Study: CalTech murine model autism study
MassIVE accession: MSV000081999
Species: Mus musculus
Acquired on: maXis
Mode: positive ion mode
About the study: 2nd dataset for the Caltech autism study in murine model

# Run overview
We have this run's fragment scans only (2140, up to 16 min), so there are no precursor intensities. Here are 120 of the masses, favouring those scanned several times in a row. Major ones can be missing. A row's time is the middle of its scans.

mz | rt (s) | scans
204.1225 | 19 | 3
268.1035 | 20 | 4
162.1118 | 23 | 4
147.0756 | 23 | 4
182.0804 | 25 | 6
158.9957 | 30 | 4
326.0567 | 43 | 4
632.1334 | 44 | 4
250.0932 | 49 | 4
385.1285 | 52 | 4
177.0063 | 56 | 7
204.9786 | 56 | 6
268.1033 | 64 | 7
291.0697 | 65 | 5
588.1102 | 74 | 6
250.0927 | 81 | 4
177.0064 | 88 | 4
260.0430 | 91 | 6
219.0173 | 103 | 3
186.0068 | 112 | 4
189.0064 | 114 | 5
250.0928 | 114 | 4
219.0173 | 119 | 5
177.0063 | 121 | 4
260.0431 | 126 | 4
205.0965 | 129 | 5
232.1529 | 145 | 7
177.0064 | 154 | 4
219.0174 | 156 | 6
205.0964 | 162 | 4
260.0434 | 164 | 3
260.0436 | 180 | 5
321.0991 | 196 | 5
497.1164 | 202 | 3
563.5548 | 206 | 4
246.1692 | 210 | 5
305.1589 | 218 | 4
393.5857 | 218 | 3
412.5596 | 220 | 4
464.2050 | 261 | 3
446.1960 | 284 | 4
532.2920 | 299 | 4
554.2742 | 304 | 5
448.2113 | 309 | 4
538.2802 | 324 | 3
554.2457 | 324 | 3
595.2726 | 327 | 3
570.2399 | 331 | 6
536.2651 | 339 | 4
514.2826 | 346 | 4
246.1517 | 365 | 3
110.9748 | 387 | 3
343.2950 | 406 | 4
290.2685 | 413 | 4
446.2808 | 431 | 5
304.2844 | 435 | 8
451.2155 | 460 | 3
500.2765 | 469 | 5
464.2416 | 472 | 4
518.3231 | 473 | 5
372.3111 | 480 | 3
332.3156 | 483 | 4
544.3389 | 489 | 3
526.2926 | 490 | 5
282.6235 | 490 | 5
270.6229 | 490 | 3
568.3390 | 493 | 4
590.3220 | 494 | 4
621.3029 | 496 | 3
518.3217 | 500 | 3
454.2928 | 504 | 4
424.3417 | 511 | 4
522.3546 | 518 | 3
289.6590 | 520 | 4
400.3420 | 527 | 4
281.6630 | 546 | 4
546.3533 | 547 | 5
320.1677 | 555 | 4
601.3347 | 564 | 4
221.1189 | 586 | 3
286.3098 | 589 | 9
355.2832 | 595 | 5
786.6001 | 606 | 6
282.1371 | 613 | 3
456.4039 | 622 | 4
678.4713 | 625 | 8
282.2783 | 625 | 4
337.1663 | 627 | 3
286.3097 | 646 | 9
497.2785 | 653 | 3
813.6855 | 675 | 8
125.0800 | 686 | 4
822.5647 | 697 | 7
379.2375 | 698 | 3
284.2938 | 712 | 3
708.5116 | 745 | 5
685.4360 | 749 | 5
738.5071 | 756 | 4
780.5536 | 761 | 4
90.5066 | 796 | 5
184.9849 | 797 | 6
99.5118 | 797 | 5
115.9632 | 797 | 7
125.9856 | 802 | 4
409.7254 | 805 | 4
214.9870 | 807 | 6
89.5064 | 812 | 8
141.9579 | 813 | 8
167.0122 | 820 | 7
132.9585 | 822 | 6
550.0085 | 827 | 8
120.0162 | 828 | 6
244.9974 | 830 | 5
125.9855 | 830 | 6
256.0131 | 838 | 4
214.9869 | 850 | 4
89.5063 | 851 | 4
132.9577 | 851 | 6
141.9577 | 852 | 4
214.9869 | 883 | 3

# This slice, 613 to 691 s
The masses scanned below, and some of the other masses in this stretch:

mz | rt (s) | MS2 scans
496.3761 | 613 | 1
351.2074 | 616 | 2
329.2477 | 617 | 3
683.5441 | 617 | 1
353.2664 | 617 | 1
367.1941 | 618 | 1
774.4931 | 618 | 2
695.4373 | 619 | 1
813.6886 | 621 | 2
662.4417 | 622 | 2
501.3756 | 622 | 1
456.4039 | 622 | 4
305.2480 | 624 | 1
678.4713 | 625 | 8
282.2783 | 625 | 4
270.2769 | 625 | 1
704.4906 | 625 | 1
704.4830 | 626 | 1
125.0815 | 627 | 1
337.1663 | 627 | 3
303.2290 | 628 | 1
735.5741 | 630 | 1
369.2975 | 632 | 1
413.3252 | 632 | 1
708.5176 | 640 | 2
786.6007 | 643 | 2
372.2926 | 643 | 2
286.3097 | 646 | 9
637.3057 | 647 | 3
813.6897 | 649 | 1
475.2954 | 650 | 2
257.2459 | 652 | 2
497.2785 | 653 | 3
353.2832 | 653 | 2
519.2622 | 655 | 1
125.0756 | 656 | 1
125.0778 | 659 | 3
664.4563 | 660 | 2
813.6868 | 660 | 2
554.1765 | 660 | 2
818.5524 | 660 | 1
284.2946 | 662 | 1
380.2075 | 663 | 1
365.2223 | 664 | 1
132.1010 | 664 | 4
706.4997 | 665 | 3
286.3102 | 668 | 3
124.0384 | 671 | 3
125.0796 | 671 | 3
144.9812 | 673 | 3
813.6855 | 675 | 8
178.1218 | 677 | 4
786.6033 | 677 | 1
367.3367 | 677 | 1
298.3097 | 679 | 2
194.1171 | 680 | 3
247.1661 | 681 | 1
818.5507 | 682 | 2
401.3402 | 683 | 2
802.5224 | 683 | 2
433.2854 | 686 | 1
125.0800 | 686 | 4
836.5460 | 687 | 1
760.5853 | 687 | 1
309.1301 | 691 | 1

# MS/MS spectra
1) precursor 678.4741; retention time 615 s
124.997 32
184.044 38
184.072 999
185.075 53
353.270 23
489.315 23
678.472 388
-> Ion C35H69NO9P+, likely [M+H]+ of C35H68NO9P; structure open. Likely class: Glycerophospholipids.
Peak formulas, by exact mass: 678.472 precursor | 184.072 C5H15NO4P+

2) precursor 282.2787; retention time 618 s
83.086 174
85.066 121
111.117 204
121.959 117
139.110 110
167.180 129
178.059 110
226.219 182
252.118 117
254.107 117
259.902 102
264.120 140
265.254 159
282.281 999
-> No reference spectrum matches. No formula scored well. Precursor loses NH3 to 265.254.

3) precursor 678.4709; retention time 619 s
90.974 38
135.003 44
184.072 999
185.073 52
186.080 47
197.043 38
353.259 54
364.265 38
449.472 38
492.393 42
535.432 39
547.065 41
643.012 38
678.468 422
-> Best ion formula, uncertain: C35H69NO9P+. Likely class: Glycerophospholipids.
Peak formulas, by exact mass: 678.468 precursor | 184.072 C5H15NO4P+

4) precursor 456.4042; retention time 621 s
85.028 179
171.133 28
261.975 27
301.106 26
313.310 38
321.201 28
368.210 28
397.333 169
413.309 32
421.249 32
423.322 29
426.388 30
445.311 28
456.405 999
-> Ion formula C27H54NO4+; adduct and structure open.

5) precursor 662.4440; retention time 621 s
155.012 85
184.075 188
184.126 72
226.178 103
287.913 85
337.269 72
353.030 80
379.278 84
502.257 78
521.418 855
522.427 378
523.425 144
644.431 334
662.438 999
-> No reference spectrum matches. No formula scored well. Precursor loses H2O to 644.431.

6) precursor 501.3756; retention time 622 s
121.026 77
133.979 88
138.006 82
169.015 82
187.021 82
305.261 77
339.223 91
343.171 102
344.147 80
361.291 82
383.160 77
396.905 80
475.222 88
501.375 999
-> Best ion formula, uncertain: C26H54NaO7+. Another ion of the same compound would help confirm this.

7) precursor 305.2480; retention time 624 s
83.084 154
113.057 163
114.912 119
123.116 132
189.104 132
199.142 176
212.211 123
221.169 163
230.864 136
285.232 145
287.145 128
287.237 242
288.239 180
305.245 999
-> Ion formula C20H33O2+; adduct and structure open. Much of the strong signal is not assigned to this ion.

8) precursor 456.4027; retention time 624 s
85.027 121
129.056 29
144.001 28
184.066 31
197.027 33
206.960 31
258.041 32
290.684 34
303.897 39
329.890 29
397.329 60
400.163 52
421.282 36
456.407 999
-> Best ion formula, uncertain: C27H54NO4+.

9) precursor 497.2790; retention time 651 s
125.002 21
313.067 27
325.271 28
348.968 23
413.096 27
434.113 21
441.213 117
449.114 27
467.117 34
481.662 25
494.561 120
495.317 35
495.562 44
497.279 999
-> Ion formula C28H43NaO4P+; adduct and structure open. Another ion of the same compound would help confirm this.

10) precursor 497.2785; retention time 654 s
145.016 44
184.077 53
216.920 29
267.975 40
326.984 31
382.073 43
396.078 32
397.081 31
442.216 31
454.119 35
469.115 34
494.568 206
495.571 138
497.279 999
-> Best ion formula, uncertain: C28H43NaO4P+. Another ion of the same compound would help confirm this.

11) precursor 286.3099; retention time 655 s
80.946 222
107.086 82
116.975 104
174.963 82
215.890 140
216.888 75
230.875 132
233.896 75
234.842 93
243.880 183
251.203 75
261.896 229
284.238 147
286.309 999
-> Best ion formula, uncertain: C18H40NO+. A better scan would help confirm this. Much of the strong signal is not assigned to this ion.

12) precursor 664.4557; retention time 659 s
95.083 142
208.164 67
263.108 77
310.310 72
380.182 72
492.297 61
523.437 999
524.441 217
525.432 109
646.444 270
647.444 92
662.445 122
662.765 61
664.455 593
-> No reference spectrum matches. No formula scored well. Precursor loses H2O to 646.444, C2H8NO4P to 523.437.

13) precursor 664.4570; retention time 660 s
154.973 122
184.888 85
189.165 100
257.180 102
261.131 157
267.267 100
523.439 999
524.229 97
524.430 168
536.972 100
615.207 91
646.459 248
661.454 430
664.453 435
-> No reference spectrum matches. No formula scored well. Precursor loses C2H8NO4P to 523.439.

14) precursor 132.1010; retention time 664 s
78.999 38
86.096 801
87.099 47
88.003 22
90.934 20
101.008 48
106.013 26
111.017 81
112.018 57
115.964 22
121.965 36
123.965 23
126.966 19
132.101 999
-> Ion C6H14NO2+, likely [M+H]+ of C6H13NO2; structure open. Likely class: Carboxylic acids and derivatives. A better scan would help confirm this.
Chance of each structure for C6H13NO2 [M+H]+: Leucine, CC(C)CC(N)C(=O)O: 0.42 | Isoleucine, CCC(C)C(N)C(=O)O: 0.08 | other: 0.50
Peak formulas, by exact mass: 132.101 precursor | 86.096 C5H12N+

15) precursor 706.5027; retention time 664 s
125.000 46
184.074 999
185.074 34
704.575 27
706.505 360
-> Probably PC 29:1;O, C37H72NO9P, as [M+H]+. Another ion of the same compound would help confirm this.
Peak formulas, by exact mass: 706.505 precursor | 184.074 C5H15NO4P+ | 125.000 C2H6O4P+

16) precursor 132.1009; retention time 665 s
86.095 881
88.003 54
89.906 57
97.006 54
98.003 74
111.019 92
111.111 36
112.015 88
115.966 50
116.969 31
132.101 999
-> Ion C6H14NO2+, likely [M+H]+ of C6H13NO2; structure open. A better scan would help confirm this.
Chance of each structure for C6H13NO2 [M+H]+: Leucine, CC(C)CC(N)C(=O)O: 0.45 | Isoleucine, CCC(C)C(N)C(=O)O: 0.06 | other: 0.49
Peak formulas, by exact mass: 132.101 precursor | 86.095 C5H12N+

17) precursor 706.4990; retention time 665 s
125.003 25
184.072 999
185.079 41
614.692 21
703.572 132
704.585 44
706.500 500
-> Probably PC 29:1;O, C37H72NO9P, as [M+H]+. Another ion of the same compound would help confirm this.
Peak formulas, by exact mass: 706.500 precursor | 184.072 C5H15NO4P+

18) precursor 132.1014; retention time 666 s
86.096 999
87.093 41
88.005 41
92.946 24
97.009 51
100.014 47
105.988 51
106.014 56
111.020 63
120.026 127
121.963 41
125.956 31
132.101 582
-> [M+H]+ of C6H13NO2; a weak lead is Leucine, CC(C)CC(N)C(=O)O or something close to it. Likely class: Carboxylic acids and derivatives. A better scan would help confirm this.
Peak formulas, by exact mass: 132.101 precursor | 86.096 C5H12N+

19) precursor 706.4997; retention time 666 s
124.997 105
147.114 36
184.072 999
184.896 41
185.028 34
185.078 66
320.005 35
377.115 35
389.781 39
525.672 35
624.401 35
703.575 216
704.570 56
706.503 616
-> Tentatively the lipid PC 29:1;O (C37H72NO9P, [M+H]+). Another ion of the same compound would help confirm this.
Peak formulas, by exact mass: 706.503 precursor | 184.072 C5H15NO4P+

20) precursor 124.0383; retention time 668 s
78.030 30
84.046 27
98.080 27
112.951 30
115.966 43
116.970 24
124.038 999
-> Ion formula C6H6NO2+; adduct and structure open. A better scan would help confirm this.

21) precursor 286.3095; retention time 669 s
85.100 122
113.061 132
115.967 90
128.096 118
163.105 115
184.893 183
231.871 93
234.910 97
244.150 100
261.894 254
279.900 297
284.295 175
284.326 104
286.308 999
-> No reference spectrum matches. No formula scored well.

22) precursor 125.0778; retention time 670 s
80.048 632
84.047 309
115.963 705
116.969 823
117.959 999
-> Likely inorganic or metal-containing ion. A better scan would help confirm this.

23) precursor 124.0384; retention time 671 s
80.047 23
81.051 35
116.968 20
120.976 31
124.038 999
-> Ion formula C6H6NO2+; adduct and structure open. A better scan would help confirm this.

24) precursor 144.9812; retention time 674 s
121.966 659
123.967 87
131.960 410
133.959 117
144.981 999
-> Likely inorganic or metal-containing ion.

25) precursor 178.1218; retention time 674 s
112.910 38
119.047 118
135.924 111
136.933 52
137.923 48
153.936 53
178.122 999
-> Ion formula C11H16NO+; adduct and structure open. A better scan would help confirm this.

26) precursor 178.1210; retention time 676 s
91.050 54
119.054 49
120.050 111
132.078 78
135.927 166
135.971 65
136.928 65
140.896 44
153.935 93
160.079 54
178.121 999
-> Ion formula C11H16NO+; adduct and structure open. A better scan would help confirm this.

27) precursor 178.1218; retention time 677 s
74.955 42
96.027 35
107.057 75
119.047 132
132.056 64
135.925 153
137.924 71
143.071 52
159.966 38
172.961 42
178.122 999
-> Ion formula C11H16NO+; adduct and structure open. A better scan would help confirm this.

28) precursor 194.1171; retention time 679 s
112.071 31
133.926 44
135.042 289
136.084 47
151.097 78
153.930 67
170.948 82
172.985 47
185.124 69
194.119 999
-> Ion formula C11H16NO2+; adduct and structure open.

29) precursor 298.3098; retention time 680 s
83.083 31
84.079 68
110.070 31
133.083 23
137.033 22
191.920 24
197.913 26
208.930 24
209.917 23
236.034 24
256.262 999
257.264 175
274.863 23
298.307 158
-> Ion C19H40NO+, likely [M+H]+ of C19H39NO; structure open. A better scan would help confirm this.
Chance of each structure for C19H39NO [M+H]+: Palmitoylisopropylamide, CCCCCCCCCCCCCCCC(=O)NC(C)C: 0.11 | other: 0.89
Peak formulas, by exact mass: 256.262 C16H34NO+

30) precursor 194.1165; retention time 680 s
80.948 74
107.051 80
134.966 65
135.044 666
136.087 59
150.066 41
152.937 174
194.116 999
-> Best ion formula, uncertain: C11H16NO2+.
Peak formulas, by exact mass: 194.116 precursor | 135.044 C8H7O2+

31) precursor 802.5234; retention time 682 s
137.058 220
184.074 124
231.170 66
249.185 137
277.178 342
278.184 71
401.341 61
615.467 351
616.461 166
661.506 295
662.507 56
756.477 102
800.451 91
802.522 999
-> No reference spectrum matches. No formula scored well. Precursor loses C2H6O to 756.477, C2H8NO4P to 661.506.

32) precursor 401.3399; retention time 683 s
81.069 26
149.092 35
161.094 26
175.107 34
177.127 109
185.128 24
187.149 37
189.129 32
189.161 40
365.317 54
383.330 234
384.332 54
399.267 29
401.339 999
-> Ion formula C27H45O2+; adduct and structure open. Likely class: Steroids and steroid derivatives.
Chance of each structure for C27H44O2 [M+H]+: alfacalcidol, C=C1C(=CC=C2CCCC3(C)C2CCC3C(C)CCCC(C)C)CC(O)CC1O: 0.10 | other: 0.90
Peak formulas, by exact mass: 401.339 precursor | 383.330 C27H43O+ | 365.317 C27H41+ | 187.149 C14H19+ | 177.127 C12H17O+ | 81.069 C6H9+

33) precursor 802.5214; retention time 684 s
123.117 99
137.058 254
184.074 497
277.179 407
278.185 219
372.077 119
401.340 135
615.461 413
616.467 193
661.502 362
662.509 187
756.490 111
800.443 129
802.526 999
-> Best ion formula, uncertain: C42H77NO11P+.
Peak formulas, by exact mass: 802.526 precursor | 662.509 C36H73NO7P+ | 661.502 C40H69O7+ | 401.340 C27H45O2+ | 278.185 C13H29NO3P+ | 277.179 C17H25O3+ | 123.117 C9H15+

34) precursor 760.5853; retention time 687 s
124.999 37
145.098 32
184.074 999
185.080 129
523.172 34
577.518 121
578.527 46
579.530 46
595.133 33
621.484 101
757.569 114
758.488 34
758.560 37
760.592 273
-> [M+H]+ of PC 34:1, C42H82NO8P (rule-based lipid annotation). Only the total of carbons and double bonds is known.
Peak formulas, by exact mass: 760.592 precursor | 621.484 C34H70O7P+ | 579.530 C37H71O4+ | 577.518 C37H69O4+

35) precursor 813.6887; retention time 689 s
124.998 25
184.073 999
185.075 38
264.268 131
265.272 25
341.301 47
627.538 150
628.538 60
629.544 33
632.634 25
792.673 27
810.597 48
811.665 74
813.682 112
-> Ion C47H94N2O6P+, likely [M+H]+ of C47H93N2O6P; structure open. Likely class: Sphingolipids.
Peak formulas, by exact mass: 813.682 precursor | 264.268 C18H34N+ | 184.073 C5H15NO4P+

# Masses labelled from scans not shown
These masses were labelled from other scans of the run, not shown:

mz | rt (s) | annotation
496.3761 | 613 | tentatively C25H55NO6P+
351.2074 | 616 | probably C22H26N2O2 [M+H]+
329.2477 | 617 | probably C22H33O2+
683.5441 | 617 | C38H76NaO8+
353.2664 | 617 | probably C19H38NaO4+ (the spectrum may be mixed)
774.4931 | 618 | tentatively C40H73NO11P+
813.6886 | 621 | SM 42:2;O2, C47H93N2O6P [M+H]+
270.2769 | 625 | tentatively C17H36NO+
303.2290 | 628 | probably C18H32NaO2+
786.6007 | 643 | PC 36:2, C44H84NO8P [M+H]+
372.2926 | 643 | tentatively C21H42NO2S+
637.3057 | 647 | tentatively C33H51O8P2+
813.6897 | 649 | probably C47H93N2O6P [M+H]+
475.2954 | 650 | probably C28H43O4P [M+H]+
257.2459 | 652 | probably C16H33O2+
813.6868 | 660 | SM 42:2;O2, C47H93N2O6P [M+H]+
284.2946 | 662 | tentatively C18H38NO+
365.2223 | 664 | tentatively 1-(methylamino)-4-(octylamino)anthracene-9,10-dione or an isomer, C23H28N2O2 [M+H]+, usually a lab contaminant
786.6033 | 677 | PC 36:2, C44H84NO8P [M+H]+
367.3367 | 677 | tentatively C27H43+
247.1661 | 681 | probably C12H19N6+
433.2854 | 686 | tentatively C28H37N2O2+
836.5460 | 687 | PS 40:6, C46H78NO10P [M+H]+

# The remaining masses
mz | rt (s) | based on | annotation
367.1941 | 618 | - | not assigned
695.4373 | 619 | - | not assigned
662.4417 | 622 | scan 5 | not assigned
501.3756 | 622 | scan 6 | tentatively C26H54NaO7+
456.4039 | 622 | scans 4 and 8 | probably C27H54NO4+
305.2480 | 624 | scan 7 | probably C20H33O2+ (the spectrum may be mixed)
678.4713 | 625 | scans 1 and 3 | probably C35H68NO9P [M+H]+
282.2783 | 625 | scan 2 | not assigned
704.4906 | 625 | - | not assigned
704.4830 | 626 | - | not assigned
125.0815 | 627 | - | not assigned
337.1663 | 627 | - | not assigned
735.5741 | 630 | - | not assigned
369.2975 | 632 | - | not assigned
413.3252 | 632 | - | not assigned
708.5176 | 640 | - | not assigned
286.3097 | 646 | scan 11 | tentatively C18H40NO+ (the spectrum may be mixed)
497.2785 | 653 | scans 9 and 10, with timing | probably [M+Na]+ of the molecule that gives 475.2954 (C28H43O4P)
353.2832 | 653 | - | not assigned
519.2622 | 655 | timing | probably [M+2Na-H]+ of the molecule that gives 475.2954 (C28H43O4P)
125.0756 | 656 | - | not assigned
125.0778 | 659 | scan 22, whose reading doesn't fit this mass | not assigned
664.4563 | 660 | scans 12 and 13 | not assigned
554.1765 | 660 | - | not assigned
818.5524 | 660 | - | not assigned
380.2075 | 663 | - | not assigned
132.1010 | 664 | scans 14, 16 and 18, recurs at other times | tentatively Leucine or an isomer, C6H13NO2 [M+H]+ (perhaps background, or a peak's tail)
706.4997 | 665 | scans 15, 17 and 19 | likely PC 29:1;O, C37H72NO9P [M+H]+
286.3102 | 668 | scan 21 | not assigned
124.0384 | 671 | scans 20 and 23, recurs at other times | probably C6H6NO2+ (perhaps background, or a peak's tail)
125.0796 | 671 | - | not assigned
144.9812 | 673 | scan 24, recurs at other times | probably an inorganic or metal-containing ion (perhaps background, or a peak's tail)
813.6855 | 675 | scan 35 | probably C47H93N2O6P [M+H]+
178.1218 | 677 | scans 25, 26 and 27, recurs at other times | probably C11H16NO+ (perhaps background, or a peak's tail)
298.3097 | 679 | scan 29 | probably C19H39NO [M+H]+
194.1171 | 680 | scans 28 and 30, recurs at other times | probably C11H16NO2+ (perhaps background, or a peak's tail)
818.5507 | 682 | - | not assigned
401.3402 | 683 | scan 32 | C27H45O2+
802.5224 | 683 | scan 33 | tentatively C42H77NO11P+
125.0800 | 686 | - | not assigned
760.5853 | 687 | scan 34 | PC 34:1, C42H82NO8P [M+H]+
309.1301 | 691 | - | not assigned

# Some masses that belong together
- At 650 s, 3 masses probably come from one molecule, C28H43O4P: 475.2954 [M+H]+, 497.2785 [M+Na]+ and 519.2622 [M+2Na-H]+.